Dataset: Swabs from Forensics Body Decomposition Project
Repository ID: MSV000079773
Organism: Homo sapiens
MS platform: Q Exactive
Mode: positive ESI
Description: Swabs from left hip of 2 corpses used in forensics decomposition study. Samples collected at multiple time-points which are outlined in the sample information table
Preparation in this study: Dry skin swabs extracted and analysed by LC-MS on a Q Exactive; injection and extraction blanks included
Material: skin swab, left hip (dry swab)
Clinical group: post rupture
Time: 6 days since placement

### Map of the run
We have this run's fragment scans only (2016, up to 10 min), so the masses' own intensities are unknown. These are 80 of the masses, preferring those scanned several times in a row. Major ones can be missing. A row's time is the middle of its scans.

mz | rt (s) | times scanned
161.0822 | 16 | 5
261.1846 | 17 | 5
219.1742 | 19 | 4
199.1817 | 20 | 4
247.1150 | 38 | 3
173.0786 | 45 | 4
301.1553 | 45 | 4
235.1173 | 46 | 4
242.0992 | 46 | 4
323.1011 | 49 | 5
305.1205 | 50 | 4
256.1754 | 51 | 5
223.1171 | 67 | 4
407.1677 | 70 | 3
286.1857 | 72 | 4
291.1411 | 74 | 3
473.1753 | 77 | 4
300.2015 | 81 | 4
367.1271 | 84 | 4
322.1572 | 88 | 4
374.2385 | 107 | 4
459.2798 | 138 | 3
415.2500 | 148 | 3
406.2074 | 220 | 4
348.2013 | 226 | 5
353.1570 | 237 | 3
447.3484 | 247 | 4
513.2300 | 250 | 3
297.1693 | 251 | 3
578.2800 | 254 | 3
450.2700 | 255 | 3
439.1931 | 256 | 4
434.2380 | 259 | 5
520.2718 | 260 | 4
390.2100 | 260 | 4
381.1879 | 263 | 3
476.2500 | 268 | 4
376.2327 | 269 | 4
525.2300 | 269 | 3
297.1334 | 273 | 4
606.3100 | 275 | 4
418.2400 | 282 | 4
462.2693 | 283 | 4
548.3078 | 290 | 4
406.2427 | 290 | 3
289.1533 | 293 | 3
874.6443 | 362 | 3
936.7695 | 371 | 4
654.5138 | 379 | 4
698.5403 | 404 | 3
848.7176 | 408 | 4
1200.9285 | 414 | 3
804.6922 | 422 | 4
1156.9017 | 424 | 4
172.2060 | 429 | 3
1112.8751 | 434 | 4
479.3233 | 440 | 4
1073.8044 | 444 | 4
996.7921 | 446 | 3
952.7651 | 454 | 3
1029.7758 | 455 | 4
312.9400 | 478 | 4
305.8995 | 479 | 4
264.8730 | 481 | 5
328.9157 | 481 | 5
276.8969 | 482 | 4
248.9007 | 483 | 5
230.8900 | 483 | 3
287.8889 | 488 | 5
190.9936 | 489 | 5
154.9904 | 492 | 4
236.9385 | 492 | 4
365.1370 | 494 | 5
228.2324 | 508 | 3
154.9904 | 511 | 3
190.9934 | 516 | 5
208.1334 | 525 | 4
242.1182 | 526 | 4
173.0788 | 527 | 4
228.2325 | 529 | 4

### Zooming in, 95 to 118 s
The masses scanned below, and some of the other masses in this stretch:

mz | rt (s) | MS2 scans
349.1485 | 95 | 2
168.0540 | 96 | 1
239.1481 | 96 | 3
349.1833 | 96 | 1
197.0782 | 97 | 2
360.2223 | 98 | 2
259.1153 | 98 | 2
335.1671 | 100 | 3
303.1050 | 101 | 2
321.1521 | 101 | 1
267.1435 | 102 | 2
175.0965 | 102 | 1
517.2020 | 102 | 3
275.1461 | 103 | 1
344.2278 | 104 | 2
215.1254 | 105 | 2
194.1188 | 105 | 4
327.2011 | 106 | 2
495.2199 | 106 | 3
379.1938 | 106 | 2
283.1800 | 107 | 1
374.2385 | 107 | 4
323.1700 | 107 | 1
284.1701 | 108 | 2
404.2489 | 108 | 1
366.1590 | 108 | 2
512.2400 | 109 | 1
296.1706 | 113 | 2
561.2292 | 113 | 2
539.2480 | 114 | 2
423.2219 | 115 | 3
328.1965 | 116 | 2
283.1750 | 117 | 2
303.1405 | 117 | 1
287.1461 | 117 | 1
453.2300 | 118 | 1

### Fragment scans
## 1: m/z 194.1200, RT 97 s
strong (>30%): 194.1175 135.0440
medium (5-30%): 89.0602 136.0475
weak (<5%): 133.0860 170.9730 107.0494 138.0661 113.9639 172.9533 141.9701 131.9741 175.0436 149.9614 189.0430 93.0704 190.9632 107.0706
Composition C11H16NO2+; not identified further.
Annotated peaks: m/z 194.1175 C11H16NO2+ precursor; m/z 135.0440 C8H7O2+ loss of C3H9N; m/z 107.0494 C7H7O+ loss of C4H9NO

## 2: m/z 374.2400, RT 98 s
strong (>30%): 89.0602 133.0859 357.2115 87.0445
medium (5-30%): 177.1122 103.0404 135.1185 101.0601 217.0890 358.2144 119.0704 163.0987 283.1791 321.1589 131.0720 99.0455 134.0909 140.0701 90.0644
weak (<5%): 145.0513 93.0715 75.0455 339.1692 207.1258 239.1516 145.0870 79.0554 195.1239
Ion C15H36NO9+, likely [M+NH4]+ of C15H32O9; structure open. Class: Glycerolipids.
Annotated peaks: m/z 357.2115 C15H33O9+ loss of NH3; m/z 135.1185 C10H15+; m/z 119.0704 C5H11O3+; m/z 103.0404 C4H7O3+; m/z 101.0601 C5H9O2+; m/z 99.0455 C5H7O2+; m/z 89.0602 C4H9O2+; m/z 87.0445 C4H7O2+; m/z 75.0455 C3H7O2+

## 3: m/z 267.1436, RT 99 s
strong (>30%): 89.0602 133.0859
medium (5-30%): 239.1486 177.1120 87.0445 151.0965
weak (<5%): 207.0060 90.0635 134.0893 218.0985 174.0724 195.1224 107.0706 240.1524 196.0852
Ion C11H23O7+, likely [M+H]+ of C11H22O7; structure open.
Annotated peaks: m/z 239.1486 C10H23O6+ loss of CO; m/z 151.0965 C6H15O4+ loss of C5H8O3; m/z 89.0602 C4H9O2+ loss of C7H14O5; m/z 87.0445 C4H7O2+ loss of C7H16O5
Ranked candidates for C11H22O7 [M+H]+: 0.20 O=COCCOCCOCCOCCOCCO (in silico); 0.80 other

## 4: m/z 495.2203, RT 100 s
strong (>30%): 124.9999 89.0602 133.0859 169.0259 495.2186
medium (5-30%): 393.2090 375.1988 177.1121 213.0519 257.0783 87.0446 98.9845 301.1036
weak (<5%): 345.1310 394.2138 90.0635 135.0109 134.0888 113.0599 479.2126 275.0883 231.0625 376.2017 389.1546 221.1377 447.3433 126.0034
Ion C18H40O13P+, likely [M+H]+ of C18H39O13P; structure open. Class: Organic phosphoric acids and derivatives.
Annotated peaks: m/z 495.2186 C18H40O13P+ precursor; m/z 301.1036 C10H22O8P+ loss of C8H18O5; m/z 257.0783 C8H18O7P+; m/z 213.0519 C6H14O6P+; m/z 169.0259 C4H10O5P+; m/z 124.9999 C2H6O4P+; m/z 98.9845 H4O4P+; m/z 89.0602 C4H9O2+; m/z 87.0446 C4H7O2+
Ranked candidates for C18H39O13P [M+H]+: 0.19 O=P(O)(O)OCCOCCOCCOCCOCCOCCOCCOCCOCCO (in silico); 0.05 tris[2-[2-(2-hydroxyethoxy)ethoxy]ethyl] phosphate, O=P(OCCOCCOCCO)(OCCOCCOCCO)OCCOCCOCCO; 0.76 other

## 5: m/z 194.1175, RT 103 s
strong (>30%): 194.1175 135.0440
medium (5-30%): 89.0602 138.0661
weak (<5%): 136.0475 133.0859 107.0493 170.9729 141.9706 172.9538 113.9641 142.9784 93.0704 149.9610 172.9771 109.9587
Composition C11H16NO2+; not identified further.
Annotated peaks: m/z 194.1175 C11H16NO2+ precursor; m/z 135.0440 C8H7O2+ loss of C3H9N; m/z 107.0493 C7H7O+ loss of C4H9NO

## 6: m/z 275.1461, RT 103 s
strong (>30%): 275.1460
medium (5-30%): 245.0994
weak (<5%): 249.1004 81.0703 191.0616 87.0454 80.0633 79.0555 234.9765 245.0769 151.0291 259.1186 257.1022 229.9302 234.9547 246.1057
[M+Na]+ of C11H24O6, probably 2,5,8,11,14-Pentaoxahexadecan-16-ol, COCCOCCOCCOCCOCCO. Another ion of the same compound would help confirm this.
Annotated peaks: m/z 275.1460 C11H24NaO6+ precursor; m/z 245.0994 C9H18NaO6+ loss of C2H6; m/z 87.0454 C4H7O2+; m/z 81.0703 C6H9+; m/z 79.0555 C6H7+

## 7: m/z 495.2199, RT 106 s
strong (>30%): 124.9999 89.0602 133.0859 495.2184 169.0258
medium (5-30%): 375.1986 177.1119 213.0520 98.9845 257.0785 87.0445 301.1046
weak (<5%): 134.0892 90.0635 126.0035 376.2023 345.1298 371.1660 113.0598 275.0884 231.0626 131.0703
Ion C18H40O13P+, likely [M+H]+ of C18H39O13P; structure open.
Annotated peaks: m/z 495.2184 C18H40O13P+ precursor; m/z 301.1046 C10H22O8P+ loss of C8H18O5; m/z 257.0785 C8H18O7P+; m/z 213.0520 C6H14O6P+; m/z 169.0258 C4H10O5P+; m/z 124.9999 C2H6O4P+; m/z 98.9845 H4O4P+; m/z 89.0602 C4H9O2+; m/z 87.0445 C4H7O2+
Ranked candidates for C18H39O13P [M+H]+: 0.19 O=P(O)(O)OCCOCCOCCOCCOCCOCCOCCOCCOCCO (in silico); 0.05 tris[2-[2-(2-hydroxyethoxy)ethoxy]ethyl] phosphate, O=P(OCCOCCOCCO)(OCCOCCOCCO)OCCOCCOCCO; 0.76 other

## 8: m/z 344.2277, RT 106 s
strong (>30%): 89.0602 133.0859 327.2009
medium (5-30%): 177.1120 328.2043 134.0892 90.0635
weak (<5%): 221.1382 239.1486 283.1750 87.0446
[M+NH4]+ of C14H30O8, probably heptaethylene glycol, OCCOCCOCCOCCOCCOCCOCCO. Class: Organooxygen compounds.
Annotated peaks: m/z 327.2009 C14H31O8+ loss of NH3; m/z 89.0602 C4H9O2+ (*CCOCCO)
Ranked candidates for C14H30O8 [M+NH4]+: 0.82 heptaethylene glycol, OCCOCCOCCOCCOCCOCCOCCO; 0.18 other

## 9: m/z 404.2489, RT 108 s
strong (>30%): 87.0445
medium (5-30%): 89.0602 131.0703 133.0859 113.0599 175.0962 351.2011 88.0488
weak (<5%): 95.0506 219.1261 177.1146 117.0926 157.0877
By mass alone: 89.0602 C4H9O2+, 87.0445 C4H7O2+. Often a marker: 89.0602 (polyethylene glycol unit); isomers are possible. No formula scored well. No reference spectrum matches.

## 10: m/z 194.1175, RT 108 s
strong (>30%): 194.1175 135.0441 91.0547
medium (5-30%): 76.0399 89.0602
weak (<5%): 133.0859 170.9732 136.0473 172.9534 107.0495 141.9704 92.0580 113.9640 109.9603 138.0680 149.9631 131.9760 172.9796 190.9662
Composition C11H16NO2+; not identified further.
Annotated peaks: m/z 194.1175 C11H16NO2+ precursor; m/z 135.0441 C8H7O2+ loss of C3H9N; m/z 107.0495 C7H7O+ loss of C4H9NO; m/z 91.0547 C7H7+ loss of C4H9NO2; m/z 76.0399 C2H6NO2+ loss of C9H10

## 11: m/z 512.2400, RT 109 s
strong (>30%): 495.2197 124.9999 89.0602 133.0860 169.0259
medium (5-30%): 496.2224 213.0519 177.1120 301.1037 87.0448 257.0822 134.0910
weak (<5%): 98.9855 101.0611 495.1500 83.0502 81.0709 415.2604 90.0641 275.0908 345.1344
By mass alone: 89.0602 C4H9O2+, 87.0448 C4H7O2+. Often a marker: 89.0602 (polyethylene glycol unit); isomers are possible. No formula scored well. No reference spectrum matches.

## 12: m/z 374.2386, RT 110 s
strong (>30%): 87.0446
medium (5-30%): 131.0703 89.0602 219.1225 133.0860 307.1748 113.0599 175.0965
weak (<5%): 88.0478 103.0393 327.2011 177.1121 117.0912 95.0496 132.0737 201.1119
Ion formula probably C15H36NO9+.
Annotated peaks: m/z 327.2011 C14H31O8+ loss of CH5NO; m/z 307.1748 C14H27O7+; m/z 175.0965 C8H15O4+; m/z 131.0703 C6H11O3+; m/z 113.0599 C6H9O2+; m/z 103.0393 C4H7O3+; m/z 89.0602 C4H9O2+; m/z 87.0446 C4H7O2+
Ranked candidates for C15H32O9 [M+NH4]+: 0.41 COC(O)COCCOCCOCCOCCOCCOCCO; 0.59 other

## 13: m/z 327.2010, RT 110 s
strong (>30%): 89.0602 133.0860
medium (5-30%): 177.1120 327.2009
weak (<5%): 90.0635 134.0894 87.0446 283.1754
Appears at about the same time as scan 8, and together they fit one molecule, C14H30O8, as [M+NH4]+ there and [M+H]+ here. So this ion is probably C14H31O8+.
Annotated peaks: m/z 327.2009 C14H31O8+ precursor; m/z 89.0602 C4H9O2+

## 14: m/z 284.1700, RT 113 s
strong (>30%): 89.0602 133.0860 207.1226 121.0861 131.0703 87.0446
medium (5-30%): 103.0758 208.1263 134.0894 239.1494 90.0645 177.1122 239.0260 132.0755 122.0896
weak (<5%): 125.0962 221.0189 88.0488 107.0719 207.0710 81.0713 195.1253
Ion C11H26NO7+, likely [M+NH4]+ of C11H22O7; structure open.
Annotated peaks: m/z 239.1494 C10H23O6+ loss of CH3NO; m/z 207.1226 C9H19O5+ loss of C2H7NO2; m/z 131.0703 C6H11O3+; m/z 125.0962 C8H13O+; m/z 121.0861 C5H13O3+ loss of C6H13NO4; m/z 103.0758 C5H11O2+ loss of C6H15NO5; m/z 89.0602 C4H9O2+ loss of C7H17NO5; m/z 87.0446 C4H7O2+
Ranked candidates for C11H22O7 [M+NH4]+: 0.14 O=COCCOCCOCCOCCOCCO (in silico); 0.03 1,4,7,10,13-pentaoxacyclopentadec-2-yloxymethanol, OCOC1COCCOCCOCCOCCO1; 0.83 other

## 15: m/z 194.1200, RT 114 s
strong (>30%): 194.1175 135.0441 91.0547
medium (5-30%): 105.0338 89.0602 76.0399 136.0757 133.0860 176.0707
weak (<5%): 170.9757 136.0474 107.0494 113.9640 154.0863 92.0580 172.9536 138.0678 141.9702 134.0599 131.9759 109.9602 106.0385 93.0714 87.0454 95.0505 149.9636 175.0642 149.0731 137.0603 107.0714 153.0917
By mass alone: 91.0547 C7H7+, 89.0602 C4H9O2+, 76.0399 C2H6NO2+. Often a marker: 91.0547 (benzyl or tropylium), 89.0602 (polyethylene glycol unit); isomers are possible. No formula scored well. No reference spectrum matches.

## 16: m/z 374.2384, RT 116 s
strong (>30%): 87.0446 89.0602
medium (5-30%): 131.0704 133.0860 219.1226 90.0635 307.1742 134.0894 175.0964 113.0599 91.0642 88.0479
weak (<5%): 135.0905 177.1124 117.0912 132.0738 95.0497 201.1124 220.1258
By mass alone: 89.0602 C4H9O2+, 87.0446 C4H7O2+. Often a marker: 89.0602 (polyethylene glycol unit); isomers are possible. No formula scored well. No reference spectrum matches.

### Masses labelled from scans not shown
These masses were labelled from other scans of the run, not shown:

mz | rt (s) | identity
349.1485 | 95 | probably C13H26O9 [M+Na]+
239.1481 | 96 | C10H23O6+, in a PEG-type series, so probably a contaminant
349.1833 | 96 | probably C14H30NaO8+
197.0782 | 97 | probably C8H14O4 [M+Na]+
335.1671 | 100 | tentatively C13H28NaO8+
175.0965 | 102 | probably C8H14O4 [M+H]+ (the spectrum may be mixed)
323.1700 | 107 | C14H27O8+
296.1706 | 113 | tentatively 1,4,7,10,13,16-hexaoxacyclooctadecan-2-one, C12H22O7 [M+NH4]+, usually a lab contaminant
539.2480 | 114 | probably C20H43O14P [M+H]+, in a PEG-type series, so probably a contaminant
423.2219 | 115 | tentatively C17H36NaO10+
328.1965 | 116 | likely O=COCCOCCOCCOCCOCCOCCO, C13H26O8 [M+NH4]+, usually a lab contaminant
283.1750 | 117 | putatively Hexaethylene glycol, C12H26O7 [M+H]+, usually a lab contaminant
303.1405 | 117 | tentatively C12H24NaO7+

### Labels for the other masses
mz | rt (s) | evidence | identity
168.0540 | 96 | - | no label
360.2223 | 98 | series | likely a PEG-type polymer or detergent, in a series 44.026 Da apart in neutral mass
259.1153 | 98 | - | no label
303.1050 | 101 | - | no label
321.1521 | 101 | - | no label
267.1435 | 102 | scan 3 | probably C11H22O7 [M+H]+, in a PEG-type series, so probably a contaminant
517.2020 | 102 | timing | probably [M+Na]+ of the molecule that gives 495.2199 (C18H39O13P), in a PEG-type series, so probably a contaminant
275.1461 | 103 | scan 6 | likely 2,5,8,11,14-Pentaoxahexadecan-16-ol, C11H24O6 [M+Na]+, usually a lab contaminant
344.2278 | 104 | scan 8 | likely heptaethylene glycol, C14H30O8 [M+NH4]+, usually a lab contaminant
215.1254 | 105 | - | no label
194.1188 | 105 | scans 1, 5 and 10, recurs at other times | C11H16NO2+ (perhaps background, or a peak's tail)
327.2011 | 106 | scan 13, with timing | probably [M+H]+ of the molecule that gives 344.2278 (likely heptaethylene glycol), usually a lab contaminant
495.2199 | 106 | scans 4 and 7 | probably C18H39O13P [M+H]+, in a PEG-type series, so probably a contaminant
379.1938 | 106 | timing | probably [M+Na]+ of the molecule that gives 374.2385 (C15H32O9), in a PEG-type series, so probably a contaminant
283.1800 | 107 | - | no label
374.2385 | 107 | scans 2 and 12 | probably C15H32O9 [M+NH4]+, in a PEG-type series, so probably a contaminant
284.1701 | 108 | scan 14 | probably C11H22O7 [M+NH4]+, in a PEG-type series, so probably a contaminant
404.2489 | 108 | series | likely a PEG-type polymer or detergent, in a series 44.026 Da apart in neutral mass
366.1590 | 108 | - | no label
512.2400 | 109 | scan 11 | no label
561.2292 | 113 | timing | probably [M+Na]+ of the molecule that gives 539.2480 (C20H43O14P), in a PEG-type series, so probably a contaminant
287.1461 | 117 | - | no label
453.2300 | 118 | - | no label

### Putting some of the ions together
- At 104 s, 2 masses probably come from one molecule, likely heptaethylene glycol (C14H30O8), usually a lab contaminant: 344.2278 [M+NH4]+ and 327.2011 [M+H]+.
- At 106 s, 2 masses probably come from one molecule, C18H39O13P, in a PEG-type series, so probably a contaminant: 495.2199 [M+H]+ and 517.2020 [M+Na]+.
- At 107 s, 2 masses probably come from one molecule, C15H32O9, in a PEG-type series, so probably a contaminant: 374.2385 [M+NH4]+ and 379.1938 [M+Na]+.
- At 114 s, 2 masses probably come from one molecule, C20H43O14P, in a PEG-type series, so probably a contaminant: 539.2480 [M+H]+ and 561.2292 [M+Na]+.